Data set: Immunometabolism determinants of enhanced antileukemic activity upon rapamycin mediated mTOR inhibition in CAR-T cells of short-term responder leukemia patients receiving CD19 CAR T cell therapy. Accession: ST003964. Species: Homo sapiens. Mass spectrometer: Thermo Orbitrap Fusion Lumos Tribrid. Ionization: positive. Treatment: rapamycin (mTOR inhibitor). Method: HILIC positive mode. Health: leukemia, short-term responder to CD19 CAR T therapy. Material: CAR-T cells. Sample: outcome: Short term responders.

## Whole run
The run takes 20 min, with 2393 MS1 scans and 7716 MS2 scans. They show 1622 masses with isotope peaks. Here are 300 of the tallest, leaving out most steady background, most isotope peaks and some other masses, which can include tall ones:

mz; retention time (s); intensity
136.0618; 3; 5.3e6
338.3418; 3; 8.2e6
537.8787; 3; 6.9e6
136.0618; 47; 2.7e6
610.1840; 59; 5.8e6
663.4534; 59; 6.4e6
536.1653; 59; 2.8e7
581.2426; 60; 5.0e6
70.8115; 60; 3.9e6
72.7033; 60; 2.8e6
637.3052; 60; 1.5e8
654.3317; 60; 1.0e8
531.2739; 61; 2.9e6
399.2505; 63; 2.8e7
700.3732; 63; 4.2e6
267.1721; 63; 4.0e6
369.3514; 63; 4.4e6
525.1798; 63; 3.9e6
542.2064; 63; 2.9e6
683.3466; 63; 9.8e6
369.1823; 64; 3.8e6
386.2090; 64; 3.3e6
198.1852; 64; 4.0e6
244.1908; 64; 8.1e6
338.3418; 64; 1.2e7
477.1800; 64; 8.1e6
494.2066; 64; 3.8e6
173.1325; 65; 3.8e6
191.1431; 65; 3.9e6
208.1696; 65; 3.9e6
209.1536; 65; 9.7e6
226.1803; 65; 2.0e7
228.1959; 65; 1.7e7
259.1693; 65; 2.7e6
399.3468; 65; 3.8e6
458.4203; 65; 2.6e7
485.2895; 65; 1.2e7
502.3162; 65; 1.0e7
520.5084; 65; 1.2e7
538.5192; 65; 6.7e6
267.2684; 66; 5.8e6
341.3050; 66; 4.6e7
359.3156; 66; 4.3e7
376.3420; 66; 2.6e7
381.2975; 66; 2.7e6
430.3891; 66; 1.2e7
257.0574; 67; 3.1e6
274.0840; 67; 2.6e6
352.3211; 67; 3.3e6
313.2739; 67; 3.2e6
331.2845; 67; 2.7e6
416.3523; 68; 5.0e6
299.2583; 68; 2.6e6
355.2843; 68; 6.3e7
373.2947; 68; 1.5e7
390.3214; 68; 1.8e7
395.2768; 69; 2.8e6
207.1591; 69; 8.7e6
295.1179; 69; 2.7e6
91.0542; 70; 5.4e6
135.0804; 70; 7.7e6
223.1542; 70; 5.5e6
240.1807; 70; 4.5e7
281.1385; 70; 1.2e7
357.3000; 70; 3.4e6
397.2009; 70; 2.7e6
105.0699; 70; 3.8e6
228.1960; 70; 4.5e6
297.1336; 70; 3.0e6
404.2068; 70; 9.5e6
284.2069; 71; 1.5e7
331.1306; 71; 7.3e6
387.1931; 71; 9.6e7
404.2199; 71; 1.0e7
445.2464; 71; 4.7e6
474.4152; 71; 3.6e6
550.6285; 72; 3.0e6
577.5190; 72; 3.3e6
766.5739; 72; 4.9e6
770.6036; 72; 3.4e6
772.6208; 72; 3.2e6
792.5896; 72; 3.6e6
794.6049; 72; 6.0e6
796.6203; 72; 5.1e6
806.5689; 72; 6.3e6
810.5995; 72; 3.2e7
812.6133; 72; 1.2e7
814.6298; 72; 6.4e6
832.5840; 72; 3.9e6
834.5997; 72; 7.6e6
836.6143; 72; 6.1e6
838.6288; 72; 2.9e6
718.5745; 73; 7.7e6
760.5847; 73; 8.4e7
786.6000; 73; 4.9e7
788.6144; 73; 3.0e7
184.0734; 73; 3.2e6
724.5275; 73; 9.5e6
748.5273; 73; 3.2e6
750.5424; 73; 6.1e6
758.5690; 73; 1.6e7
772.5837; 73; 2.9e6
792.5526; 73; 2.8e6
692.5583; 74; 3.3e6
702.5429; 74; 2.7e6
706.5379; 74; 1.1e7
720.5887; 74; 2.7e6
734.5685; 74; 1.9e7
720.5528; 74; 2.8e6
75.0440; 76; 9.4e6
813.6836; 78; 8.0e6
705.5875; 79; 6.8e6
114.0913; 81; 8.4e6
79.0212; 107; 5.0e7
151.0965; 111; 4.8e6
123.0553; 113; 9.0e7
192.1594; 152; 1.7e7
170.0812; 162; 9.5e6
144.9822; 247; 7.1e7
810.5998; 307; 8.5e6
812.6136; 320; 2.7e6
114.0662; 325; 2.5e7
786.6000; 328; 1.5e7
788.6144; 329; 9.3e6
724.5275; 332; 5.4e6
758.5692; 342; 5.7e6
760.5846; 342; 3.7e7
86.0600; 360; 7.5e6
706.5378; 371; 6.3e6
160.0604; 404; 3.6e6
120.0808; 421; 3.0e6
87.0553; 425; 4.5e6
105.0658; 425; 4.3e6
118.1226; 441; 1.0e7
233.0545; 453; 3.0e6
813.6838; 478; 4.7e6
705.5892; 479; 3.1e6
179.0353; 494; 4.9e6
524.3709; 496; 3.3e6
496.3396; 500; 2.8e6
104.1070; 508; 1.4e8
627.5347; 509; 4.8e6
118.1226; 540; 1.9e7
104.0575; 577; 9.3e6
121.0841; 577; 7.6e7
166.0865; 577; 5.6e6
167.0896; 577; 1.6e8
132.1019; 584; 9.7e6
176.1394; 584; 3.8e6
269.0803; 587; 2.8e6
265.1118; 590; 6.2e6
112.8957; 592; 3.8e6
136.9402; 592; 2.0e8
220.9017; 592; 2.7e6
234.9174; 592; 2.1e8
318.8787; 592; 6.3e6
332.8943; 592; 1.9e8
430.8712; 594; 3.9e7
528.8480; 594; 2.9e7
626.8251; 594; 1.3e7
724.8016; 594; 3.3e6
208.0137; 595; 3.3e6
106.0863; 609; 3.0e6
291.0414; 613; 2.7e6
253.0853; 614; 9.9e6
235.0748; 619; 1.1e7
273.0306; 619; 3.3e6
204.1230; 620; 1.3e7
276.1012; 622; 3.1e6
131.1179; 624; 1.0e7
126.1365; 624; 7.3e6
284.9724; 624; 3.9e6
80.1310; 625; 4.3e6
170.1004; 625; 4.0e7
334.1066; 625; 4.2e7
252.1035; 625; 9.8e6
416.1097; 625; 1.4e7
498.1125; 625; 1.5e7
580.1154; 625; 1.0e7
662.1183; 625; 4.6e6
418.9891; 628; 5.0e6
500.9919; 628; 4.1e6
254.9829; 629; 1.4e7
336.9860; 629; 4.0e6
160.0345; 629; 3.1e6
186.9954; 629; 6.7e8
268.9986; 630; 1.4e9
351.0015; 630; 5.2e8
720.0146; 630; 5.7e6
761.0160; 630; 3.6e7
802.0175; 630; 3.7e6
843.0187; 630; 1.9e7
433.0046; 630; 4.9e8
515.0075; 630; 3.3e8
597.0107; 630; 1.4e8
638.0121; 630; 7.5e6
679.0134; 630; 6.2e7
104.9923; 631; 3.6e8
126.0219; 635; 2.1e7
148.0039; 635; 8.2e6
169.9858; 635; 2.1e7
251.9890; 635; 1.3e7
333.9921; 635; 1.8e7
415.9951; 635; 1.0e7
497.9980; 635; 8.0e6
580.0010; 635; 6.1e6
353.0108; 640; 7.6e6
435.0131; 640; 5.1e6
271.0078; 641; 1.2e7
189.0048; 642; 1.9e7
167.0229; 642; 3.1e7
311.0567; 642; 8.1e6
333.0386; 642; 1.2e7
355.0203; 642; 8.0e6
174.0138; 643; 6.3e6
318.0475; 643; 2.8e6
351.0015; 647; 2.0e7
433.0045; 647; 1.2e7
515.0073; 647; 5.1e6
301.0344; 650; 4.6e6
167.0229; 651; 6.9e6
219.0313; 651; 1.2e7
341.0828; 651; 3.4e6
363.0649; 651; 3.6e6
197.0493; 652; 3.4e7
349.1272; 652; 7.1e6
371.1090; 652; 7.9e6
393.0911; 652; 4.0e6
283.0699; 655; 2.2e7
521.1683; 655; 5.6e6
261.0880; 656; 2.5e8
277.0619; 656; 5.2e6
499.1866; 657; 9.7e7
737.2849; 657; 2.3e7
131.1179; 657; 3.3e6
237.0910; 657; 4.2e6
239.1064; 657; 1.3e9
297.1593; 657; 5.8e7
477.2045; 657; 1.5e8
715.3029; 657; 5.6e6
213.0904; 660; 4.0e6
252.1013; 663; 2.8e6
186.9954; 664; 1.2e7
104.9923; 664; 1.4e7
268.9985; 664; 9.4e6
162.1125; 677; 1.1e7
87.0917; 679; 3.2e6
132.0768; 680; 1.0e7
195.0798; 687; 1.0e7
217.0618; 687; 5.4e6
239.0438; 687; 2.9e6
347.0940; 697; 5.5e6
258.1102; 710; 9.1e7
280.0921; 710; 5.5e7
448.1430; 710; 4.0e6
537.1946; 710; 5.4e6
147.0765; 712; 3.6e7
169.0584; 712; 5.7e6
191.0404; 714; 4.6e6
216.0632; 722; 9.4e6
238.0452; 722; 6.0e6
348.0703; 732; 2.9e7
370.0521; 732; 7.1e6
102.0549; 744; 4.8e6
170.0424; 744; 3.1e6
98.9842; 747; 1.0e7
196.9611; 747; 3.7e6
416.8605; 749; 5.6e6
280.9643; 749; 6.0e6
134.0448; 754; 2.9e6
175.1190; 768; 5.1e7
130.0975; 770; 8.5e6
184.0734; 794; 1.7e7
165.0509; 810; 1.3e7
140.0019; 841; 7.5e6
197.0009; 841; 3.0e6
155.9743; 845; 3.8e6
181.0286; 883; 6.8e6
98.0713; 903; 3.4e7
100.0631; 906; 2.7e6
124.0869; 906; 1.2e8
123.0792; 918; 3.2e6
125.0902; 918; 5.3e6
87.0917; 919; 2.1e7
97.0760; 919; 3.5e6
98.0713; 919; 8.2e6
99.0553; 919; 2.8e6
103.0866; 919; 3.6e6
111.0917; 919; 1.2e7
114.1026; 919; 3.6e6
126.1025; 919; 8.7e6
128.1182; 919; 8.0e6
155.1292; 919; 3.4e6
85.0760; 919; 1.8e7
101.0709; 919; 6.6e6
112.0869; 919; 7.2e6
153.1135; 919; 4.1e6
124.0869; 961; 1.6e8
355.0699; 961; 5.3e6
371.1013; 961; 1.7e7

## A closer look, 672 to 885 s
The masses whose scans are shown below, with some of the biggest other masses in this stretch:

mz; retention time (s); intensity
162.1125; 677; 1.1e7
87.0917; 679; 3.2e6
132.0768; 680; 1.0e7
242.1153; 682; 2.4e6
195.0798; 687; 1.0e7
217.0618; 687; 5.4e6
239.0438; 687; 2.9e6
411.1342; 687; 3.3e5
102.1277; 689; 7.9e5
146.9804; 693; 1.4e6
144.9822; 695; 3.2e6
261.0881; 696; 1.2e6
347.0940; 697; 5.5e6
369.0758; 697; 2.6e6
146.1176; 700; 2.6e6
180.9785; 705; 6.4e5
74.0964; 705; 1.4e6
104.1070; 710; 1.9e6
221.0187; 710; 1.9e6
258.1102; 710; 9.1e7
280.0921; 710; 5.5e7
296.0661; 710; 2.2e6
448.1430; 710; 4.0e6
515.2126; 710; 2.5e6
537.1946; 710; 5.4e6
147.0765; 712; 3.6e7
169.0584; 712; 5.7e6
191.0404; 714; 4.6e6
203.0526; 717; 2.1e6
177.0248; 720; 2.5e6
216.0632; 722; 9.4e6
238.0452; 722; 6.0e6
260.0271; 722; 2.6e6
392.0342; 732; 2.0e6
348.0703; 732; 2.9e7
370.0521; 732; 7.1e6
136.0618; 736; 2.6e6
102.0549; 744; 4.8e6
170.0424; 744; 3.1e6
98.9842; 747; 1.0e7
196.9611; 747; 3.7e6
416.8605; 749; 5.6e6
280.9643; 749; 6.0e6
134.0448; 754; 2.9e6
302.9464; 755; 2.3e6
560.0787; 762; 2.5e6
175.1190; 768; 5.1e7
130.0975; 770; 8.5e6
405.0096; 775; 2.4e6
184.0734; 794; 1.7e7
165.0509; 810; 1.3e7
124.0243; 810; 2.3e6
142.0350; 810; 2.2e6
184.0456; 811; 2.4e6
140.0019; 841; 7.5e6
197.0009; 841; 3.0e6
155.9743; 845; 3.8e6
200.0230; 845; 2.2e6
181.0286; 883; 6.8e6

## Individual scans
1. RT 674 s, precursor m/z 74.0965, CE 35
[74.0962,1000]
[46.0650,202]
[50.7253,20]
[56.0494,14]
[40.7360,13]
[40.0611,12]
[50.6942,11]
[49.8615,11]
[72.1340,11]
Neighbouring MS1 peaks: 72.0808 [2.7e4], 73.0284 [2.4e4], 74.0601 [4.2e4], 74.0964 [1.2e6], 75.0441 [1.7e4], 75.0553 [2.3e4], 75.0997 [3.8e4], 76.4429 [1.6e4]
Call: Ion formula C4H12N+; adduct and structure open. May be an in-source fragment.
Annotated peaks: m/z 46.0650 C2H8N+; m/z 74.0962 C4H12N+ (precursor)

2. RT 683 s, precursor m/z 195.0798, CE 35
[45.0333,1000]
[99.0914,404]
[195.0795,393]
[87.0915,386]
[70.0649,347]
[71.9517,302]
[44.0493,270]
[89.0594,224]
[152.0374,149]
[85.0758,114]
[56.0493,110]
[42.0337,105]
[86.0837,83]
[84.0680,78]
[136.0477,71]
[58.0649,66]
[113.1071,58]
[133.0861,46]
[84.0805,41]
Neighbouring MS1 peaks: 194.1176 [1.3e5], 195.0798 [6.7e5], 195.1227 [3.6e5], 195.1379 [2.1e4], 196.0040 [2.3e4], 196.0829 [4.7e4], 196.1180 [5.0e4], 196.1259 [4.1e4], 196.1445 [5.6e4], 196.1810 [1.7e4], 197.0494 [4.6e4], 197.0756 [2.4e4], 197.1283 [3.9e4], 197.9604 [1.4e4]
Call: Likely 2-piperazin-1-ylethanesulfonic acid, O=S(=O)(O)CCN1CCNCC1 (C6H14N2O3S, [M+H]+). Likely class: Diazinanes.
Chance of each structure for C6H14N2O3S [M+H]+: 2-piperazin-1-ylethanesulfonic acid, O=S(=O)(O)CCN1CCNCC1: 0.75; something else: 0.25
Annotated peaks: m/z 42.0337 C2H4N+; m/z 44.0493 C2H6N+; m/z 45.0333 C2H5O+; m/z 56.0493 C3H6N+; m/z 58.0649 C3H8N+; m/z 70.0649 C4H8N+; m/z 84.0805 C5H10N+; m/z 85.0758 C4H9N2+; m/z 87.0915 C4H11N2+; m/z 89.0594 C4H9O2+; m/z 99.0914 C5H11N2+; m/z 113.1071 C6H13N2+; m/z 133.0861 C6H13O3+; m/z 152.0374 C4H10NO3S+; m/z 195.0795 C6H15N2O3S+ (precursor)

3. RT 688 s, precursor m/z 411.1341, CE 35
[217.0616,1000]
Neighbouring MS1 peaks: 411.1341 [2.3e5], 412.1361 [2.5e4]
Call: Appears at about the same time as scan 2, and together they fit one molecule, C6H14N2O3S, as [M+H]+ there and [2M+Na]+ here. Likely 2-piperazin-1-ylethanesulfonic acid, O=S(=O)(O)CCN1CCNCC1 (C6H14N2O3S, [2M+Na]+). Likely class: Diazinanes. Another ion of the same compound would help confirm this.
Annotated peaks: m/z 217.0616 C6H14N2NaO3S+

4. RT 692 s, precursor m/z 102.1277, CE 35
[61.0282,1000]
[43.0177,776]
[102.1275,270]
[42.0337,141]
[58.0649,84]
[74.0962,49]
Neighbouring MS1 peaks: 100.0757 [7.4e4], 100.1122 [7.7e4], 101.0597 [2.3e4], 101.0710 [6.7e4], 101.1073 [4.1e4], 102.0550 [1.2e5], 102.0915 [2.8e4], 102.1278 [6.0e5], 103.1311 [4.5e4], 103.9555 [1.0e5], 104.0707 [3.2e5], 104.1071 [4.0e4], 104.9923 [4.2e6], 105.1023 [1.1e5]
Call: Ion formula C6H16N+; adduct and structure open. Much of the strong signal is not assigned to this ion.

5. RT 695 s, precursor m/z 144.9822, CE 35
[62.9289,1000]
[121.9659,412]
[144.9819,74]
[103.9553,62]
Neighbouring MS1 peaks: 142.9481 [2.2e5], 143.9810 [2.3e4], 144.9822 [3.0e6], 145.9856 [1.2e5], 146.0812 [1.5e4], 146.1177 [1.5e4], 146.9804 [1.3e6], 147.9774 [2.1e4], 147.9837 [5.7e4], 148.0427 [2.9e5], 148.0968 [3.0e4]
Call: Likely inorganic or metal-containing ion.

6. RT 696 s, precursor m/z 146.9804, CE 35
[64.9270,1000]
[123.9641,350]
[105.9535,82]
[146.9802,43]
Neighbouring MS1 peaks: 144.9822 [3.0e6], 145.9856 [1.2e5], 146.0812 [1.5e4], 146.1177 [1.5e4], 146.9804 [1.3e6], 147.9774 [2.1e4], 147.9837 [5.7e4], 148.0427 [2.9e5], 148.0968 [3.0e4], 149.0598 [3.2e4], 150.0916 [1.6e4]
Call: Likely inorganic or metal-containing ion.

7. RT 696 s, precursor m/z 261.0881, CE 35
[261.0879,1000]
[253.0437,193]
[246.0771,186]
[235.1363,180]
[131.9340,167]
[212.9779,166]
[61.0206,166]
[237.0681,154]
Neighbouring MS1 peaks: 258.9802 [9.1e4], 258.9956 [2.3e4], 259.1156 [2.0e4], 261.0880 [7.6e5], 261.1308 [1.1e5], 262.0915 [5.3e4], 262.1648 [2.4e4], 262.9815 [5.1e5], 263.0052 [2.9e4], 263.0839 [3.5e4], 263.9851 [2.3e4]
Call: Ion formula C8H18N2NaO4S+; adduct and structure open. Another ion of the same compound would help confirm this.

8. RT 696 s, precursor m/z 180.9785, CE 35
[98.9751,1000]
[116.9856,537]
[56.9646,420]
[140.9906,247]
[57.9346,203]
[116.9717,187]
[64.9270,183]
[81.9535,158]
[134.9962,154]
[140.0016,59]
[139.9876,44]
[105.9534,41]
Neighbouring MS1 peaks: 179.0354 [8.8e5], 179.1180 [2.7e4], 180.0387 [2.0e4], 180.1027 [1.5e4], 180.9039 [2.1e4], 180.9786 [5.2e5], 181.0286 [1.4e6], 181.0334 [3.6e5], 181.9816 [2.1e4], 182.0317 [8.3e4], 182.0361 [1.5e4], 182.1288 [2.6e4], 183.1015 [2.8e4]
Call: Likely inorganic or metal-containing ion. The spectrum may be mixed.

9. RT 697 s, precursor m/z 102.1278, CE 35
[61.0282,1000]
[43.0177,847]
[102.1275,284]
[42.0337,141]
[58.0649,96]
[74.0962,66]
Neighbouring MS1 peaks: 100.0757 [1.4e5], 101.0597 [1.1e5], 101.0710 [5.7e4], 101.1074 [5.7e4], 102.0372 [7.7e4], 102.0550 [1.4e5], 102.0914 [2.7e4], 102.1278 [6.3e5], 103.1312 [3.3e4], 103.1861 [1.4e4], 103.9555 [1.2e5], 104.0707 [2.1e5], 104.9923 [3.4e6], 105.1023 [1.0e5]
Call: Ion formula C6H16N+; adduct and structure open. Much of the strong signal is not assigned to this ion.

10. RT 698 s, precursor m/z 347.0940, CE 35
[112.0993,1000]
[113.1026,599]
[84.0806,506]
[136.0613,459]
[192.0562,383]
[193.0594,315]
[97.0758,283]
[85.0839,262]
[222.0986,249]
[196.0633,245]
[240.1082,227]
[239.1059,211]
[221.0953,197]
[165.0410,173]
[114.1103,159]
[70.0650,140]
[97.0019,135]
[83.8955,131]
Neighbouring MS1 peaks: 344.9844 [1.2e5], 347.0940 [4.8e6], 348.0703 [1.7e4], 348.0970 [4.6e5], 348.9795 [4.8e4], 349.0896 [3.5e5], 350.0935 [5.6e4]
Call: Ion C10H23N2O7S2+, likely [M+H]+ of C10H22N2O7S2; structure open. This scan alone may not settle the call.
Chance of each structure for C10H22N2O7S2 [M+H]+: O=S(=O)(O)CCOCCN1CCN(CCS(=O)(=O)O)CC1 (in silico): 0.19; O=S(=O)(O)CCOS(=O)(=O)CCN1CCN(CCO)CC1: 0.05; something else: 0.76
Annotated peaks: m/z 70.0650 C4H8N+; m/z 84.0806 C5H10N+; m/z 97.0758 C5H9N2+; m/z 165.0410 C8H7NO3+•; m/z 193.0594 C9H9N2O3+; m/z 196.0633 C6H14NO4S+; m/z 221.0953 C8H17N2O3S+; m/z 239.1059 C8H19N2O4S+; m/z 240.1082 C9H22NO2S2+

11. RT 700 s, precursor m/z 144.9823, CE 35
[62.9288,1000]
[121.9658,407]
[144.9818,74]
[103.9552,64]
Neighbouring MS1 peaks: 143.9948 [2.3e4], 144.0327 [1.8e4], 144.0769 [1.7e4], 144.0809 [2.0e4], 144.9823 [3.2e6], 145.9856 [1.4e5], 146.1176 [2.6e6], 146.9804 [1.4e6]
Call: Likely inorganic or metal-containing ion.

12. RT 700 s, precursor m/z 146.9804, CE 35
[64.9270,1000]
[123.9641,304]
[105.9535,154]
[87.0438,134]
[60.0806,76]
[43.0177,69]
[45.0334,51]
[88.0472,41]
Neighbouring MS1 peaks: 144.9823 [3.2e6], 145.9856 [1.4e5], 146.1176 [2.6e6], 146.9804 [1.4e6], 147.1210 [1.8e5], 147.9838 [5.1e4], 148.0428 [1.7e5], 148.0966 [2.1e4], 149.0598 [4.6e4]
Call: Likely inorganic or metal-containing ion.

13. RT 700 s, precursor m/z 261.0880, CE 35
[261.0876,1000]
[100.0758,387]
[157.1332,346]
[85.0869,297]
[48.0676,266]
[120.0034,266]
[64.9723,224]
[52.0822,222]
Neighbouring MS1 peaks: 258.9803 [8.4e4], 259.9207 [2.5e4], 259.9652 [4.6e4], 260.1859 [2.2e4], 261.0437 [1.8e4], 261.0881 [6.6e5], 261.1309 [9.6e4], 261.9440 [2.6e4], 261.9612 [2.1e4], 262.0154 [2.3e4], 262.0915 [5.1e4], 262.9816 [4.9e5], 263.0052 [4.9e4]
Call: Ion formula C8H18N2NaO4S+; adduct and structure open. Another ion of the same compound would help confirm this.

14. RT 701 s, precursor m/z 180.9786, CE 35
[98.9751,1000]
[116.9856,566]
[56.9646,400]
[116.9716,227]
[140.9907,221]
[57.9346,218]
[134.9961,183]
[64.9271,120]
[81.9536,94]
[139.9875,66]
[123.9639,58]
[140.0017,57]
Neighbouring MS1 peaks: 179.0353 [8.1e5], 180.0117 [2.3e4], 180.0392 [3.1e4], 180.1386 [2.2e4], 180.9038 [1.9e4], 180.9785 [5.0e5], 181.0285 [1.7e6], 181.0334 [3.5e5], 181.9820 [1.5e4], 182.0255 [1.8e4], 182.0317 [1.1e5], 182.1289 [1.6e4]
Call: Likely inorganic or metal-containing ion. The spectrum may be mixed.

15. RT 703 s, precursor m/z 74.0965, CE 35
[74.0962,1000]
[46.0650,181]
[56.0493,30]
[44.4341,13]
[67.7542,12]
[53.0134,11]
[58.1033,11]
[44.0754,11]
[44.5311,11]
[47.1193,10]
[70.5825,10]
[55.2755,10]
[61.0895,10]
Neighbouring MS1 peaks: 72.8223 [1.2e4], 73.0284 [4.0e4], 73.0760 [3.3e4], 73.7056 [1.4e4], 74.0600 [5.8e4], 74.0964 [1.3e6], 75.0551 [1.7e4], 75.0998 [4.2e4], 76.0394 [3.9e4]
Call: Ion formula C4H12N+; adduct and structure open. May be an in-source fragment.
Annotated peaks: m/z 46.0650 C2H8N+; m/z 74.0962 C4H12N+ (precursor)

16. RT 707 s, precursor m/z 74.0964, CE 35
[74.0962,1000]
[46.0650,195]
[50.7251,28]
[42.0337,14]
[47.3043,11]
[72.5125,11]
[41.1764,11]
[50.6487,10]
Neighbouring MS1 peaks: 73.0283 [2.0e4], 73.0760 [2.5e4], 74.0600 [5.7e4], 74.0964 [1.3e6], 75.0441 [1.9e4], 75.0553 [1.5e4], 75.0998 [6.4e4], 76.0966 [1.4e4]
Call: Ion formula C4H12N+; adduct and structure open. Likely class: Organonitrogen compounds. May be an in-source fragment.
Annotated peaks: m/z 46.0650 C2H8N+; m/z 74.0962 C4H12N+ (precursor)

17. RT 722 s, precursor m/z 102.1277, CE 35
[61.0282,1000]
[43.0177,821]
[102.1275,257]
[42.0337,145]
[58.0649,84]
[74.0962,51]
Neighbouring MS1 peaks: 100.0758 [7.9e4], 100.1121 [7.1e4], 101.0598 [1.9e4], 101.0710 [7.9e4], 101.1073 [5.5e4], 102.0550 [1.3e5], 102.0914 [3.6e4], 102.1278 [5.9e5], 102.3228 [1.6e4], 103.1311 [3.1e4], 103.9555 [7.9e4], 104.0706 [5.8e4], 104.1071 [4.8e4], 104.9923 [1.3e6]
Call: Ion formula C6H16N+; adduct and structure open. Much of the strong signal is not assigned to this ion.

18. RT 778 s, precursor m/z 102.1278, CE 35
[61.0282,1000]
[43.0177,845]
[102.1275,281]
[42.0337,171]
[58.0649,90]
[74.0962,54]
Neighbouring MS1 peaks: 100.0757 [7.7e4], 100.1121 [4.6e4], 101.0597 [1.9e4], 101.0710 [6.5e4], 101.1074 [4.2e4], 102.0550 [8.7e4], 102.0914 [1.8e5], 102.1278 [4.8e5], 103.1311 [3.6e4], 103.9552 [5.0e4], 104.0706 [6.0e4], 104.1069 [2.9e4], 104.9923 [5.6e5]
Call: Ion formula C6H16N+; adduct and structure open. May be an in-source fragment. Much of the strong signal is not assigned to this ion.

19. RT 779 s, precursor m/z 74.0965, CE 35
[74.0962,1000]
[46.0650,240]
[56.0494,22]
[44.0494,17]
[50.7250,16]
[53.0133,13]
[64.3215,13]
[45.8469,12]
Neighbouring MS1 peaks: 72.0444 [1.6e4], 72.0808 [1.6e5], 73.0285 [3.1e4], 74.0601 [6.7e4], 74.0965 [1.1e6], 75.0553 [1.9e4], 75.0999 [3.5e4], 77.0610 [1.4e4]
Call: Ion formula C4H12N+; adduct and structure open. May be an in-source fragment.
Annotated peaks: m/z 44.0494 C2H6N+; m/z 46.0650 C2H8N+; m/z 74.0962 C4H12N+ (precursor)

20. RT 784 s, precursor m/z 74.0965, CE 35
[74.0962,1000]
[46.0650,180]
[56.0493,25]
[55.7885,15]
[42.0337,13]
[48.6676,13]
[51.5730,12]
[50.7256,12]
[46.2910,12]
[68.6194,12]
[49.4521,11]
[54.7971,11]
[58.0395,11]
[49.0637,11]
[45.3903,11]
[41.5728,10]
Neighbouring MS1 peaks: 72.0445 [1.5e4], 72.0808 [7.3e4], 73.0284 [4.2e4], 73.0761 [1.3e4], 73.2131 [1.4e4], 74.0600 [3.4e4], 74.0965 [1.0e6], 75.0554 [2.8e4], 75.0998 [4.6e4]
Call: Ion formula C4H12N+; adduct and structure open. Likely class: Organonitrogen compounds. May be an in-source fragment.
Annotated peaks: m/z 46.0650 C2H8N+; m/z 74.0962 C4H12N+ (precursor)

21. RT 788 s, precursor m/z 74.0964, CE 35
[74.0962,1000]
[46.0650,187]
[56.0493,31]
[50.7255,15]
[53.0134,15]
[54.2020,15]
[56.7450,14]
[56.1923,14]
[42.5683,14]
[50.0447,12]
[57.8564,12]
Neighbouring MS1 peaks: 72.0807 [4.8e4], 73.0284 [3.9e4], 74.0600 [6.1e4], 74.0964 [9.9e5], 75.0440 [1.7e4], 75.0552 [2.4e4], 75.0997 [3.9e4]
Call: Ion formula C4H12N+; adduct and structure open. Likely class: Organonitrogen compounds. May be an in-source fragment.
Annotated peaks: m/z 46.0650 C2H8N+; m/z 74.0962 C4H12N+ (precursor)

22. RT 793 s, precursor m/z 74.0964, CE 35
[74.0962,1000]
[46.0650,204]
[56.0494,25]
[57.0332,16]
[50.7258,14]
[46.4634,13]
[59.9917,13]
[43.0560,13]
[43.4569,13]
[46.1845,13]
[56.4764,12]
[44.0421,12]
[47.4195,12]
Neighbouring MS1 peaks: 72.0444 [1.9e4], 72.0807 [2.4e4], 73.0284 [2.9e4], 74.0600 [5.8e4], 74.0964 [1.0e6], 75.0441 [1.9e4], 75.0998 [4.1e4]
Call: Ion formula C4H12N+; adduct and structure open. May be an in-source fragment.
Annotated peaks: m/z 46.0650 C2H8N+; m/z 74.0962 C4H12N+ (precursor)

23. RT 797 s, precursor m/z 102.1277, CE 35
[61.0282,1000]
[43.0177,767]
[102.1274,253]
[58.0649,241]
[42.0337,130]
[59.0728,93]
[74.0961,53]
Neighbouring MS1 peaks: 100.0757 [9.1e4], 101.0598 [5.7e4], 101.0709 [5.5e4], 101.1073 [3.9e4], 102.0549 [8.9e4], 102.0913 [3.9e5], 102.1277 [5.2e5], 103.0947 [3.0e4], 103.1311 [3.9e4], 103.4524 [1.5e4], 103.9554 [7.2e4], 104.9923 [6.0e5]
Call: Ion formula C6H16N+; adduct and structure open. Much of the strong signal is not assigned to this ion. The spectrum may be mixed.

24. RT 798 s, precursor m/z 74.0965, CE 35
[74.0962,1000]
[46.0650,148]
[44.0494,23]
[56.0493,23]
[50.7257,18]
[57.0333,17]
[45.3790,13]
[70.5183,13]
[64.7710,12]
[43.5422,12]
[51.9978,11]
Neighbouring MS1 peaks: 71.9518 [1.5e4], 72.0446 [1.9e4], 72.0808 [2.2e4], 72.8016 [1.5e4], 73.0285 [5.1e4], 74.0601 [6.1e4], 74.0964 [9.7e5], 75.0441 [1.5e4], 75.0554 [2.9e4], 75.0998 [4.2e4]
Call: Ion formula C4H12N+; adduct and structure open. May be an in-source fragment.
Annotated peaks: m/z 44.0494 C2H6N+; m/z 46.0650 C2H8N+; m/z 74.0962 C4H12N+ (precursor)

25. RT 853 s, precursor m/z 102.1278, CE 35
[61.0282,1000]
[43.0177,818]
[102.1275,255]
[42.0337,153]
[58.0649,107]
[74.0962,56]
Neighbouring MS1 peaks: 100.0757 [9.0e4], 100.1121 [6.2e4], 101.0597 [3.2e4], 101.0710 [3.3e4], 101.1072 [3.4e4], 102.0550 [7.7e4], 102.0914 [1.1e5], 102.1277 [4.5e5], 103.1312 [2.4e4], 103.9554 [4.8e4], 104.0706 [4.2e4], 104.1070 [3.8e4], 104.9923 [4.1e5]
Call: Ion formula C6H16N+; adduct and structure open. Much of the strong signal is not assigned to this ion.

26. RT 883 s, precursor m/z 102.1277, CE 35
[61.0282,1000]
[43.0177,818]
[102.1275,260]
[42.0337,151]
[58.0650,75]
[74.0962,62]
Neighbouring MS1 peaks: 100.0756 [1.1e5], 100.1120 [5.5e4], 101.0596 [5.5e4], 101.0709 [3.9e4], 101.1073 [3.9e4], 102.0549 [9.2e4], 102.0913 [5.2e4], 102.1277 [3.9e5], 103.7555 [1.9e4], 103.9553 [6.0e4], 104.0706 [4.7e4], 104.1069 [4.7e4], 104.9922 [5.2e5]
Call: Ion formula C6H16N+; adduct and structure open. Much of the strong signal is not assigned to this ion.

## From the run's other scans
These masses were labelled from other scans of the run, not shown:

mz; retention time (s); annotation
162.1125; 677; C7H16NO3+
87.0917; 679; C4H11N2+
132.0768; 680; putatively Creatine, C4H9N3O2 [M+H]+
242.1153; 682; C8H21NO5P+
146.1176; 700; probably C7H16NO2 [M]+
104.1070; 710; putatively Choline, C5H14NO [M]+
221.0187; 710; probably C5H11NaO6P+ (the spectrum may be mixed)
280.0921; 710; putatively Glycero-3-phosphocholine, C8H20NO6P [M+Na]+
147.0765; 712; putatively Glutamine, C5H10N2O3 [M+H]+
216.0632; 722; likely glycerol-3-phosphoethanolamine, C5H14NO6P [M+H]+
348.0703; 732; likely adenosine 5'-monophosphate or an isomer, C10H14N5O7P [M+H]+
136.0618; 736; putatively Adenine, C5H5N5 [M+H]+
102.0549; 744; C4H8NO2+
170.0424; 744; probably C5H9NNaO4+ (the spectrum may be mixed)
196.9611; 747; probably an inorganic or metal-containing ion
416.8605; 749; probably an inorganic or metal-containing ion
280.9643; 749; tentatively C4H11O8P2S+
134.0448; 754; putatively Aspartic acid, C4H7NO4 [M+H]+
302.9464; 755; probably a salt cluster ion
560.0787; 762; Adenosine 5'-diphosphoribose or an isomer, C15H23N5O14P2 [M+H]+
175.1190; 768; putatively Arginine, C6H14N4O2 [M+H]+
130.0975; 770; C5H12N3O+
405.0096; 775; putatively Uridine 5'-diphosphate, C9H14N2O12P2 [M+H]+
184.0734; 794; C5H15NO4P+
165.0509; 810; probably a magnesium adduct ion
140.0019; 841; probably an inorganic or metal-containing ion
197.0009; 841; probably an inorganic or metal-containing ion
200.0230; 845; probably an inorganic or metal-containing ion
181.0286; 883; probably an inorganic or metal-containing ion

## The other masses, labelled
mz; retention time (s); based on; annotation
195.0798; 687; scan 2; likely 2-piperazin-1-ylethanesulfonic acid, C6H14N2O3S [M+H]+, usually a lab contaminant
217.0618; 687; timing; probably [M+Na]+ of the molecule that gives 195.0798 (likely 2-piperazin-1-ylethanesulfonic acid), usually a lab contaminant
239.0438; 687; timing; probably [M+2Na-H]+ of the molecule that gives 195.0798 (likely 2-piperazin-1-ylethanesulfonic acid), usually a lab contaminant
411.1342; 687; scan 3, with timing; probably [2M+Na]+ of the molecule that gives 195.0798 (likely 2-piperazin-1-ylethanesulfonic acid), usually a lab contaminant
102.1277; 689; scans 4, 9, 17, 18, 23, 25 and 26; probably C6H16N+ (the spectrum may be mixed)
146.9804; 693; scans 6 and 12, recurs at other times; probably an inorganic or metal-containing ion (perhaps background, or a peak's tail)
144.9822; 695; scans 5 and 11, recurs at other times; probably an inorganic or metal-containing ion (perhaps background, or a peak's tail)
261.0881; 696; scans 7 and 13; probably C8H18N2NaO4S+
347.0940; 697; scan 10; probably C10H22N2O7S2 [M+H]+
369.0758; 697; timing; probably [M+Na]+ of the molecule that gives 347.0940 (C10H22N2O7S2)
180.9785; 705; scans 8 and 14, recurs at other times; probably an inorganic or metal-containing ion (perhaps background, or a peak's tail)
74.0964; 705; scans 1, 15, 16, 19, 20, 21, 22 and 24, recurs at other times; C4H12N+ (perhaps background, or a peak's tail)
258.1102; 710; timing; probably [M+H]+ of the molecule that gives 280.0921 (putatively Glycero-3-phosphocholine)
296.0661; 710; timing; probably [M+K]+ of the molecule that gives 280.0921 (putatively Glycero-3-phosphocholine)
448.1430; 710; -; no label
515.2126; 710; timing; probably [2M+H]+ of the molecule that gives 280.0921 (putatively Glycero-3-phosphocholine)
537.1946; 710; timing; probably [2M+Na]+ of the molecule that gives 280.0921 (putatively Glycero-3-phosphocholine)
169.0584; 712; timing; probably [M+Na]+ of the molecule that gives 147.0765 (putatively Glutamine)
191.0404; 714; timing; probably [M+2Na-H]+ of the molecule that gives 147.0765 (putatively Glutamine)
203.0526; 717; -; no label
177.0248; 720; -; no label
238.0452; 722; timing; probably [M+Na]+ of the molecule that gives 216.0632 (likely glycerol-3-phosphoethanolamine)
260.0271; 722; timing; probably [M+2Na-H]+ of the molecule that gives 216.0632 (likely glycerol-3-phosphoethanolamine)
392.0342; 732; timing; probably [M+2Na-H]+ of the molecule that gives 348.0703 (likely adenosine 5'-monophosphate or an isomer)
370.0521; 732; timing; probably [M+Na]+ of the molecule that gives 348.0703 (likely adenosine 5'-monophosphate or an isomer)
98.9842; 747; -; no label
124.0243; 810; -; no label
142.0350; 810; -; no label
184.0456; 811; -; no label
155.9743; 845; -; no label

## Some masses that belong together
- At 687 s, 4 masses probably come from one molecule, likely 2-piperazin-1-ylethanesulfonic acid (C6H14N2O3S), usually a lab contaminant: 195.0798 [M+H]+, 217.0618 [M+Na]+, 239.0438 [M+2Na-H]+ and 411.1342 [2M+Na]+.
- At 697 s, 2 masses probably come from one molecule, C10H22N2O7S2: 347.0940 [M+H]+ and 369.0758 [M+Na]+.
- At 710 s, 5 masses probably come from one molecule, putatively Glycero-3-phosphocholine (C8H20NO6P): 280.0921 [M+Na]+, 258.1102 [M+H]+, 296.0661 [M+K]+, 515.2126 [2M+H]+ and 537.1946 [2M+Na]+.
- At 712 s, 3 masses probably come from one molecule, putatively Glutamine (C5H10N2O3): 147.0765 [M+H]+, 169.0584 [M+Na]+ and 191.0404 [M+2Na-H]+.
- At 722 s, 3 masses probably come from one molecule, likely glycerol-3-phosphoethanolamine (C5H14NO6P): 216.0632 [M+H]+, 238.0452 [M+Na]+ and 260.0271 [M+2Na-H]+.
- At 732 s, 3 masses probably come from one molecule, likely adenosine 5'-monophosphate or an isomer (C10H14N5O7P): 348.0703 [M+H]+, 370.0521 [M+Na]+ and 392.0342 [M+2Na-H]+.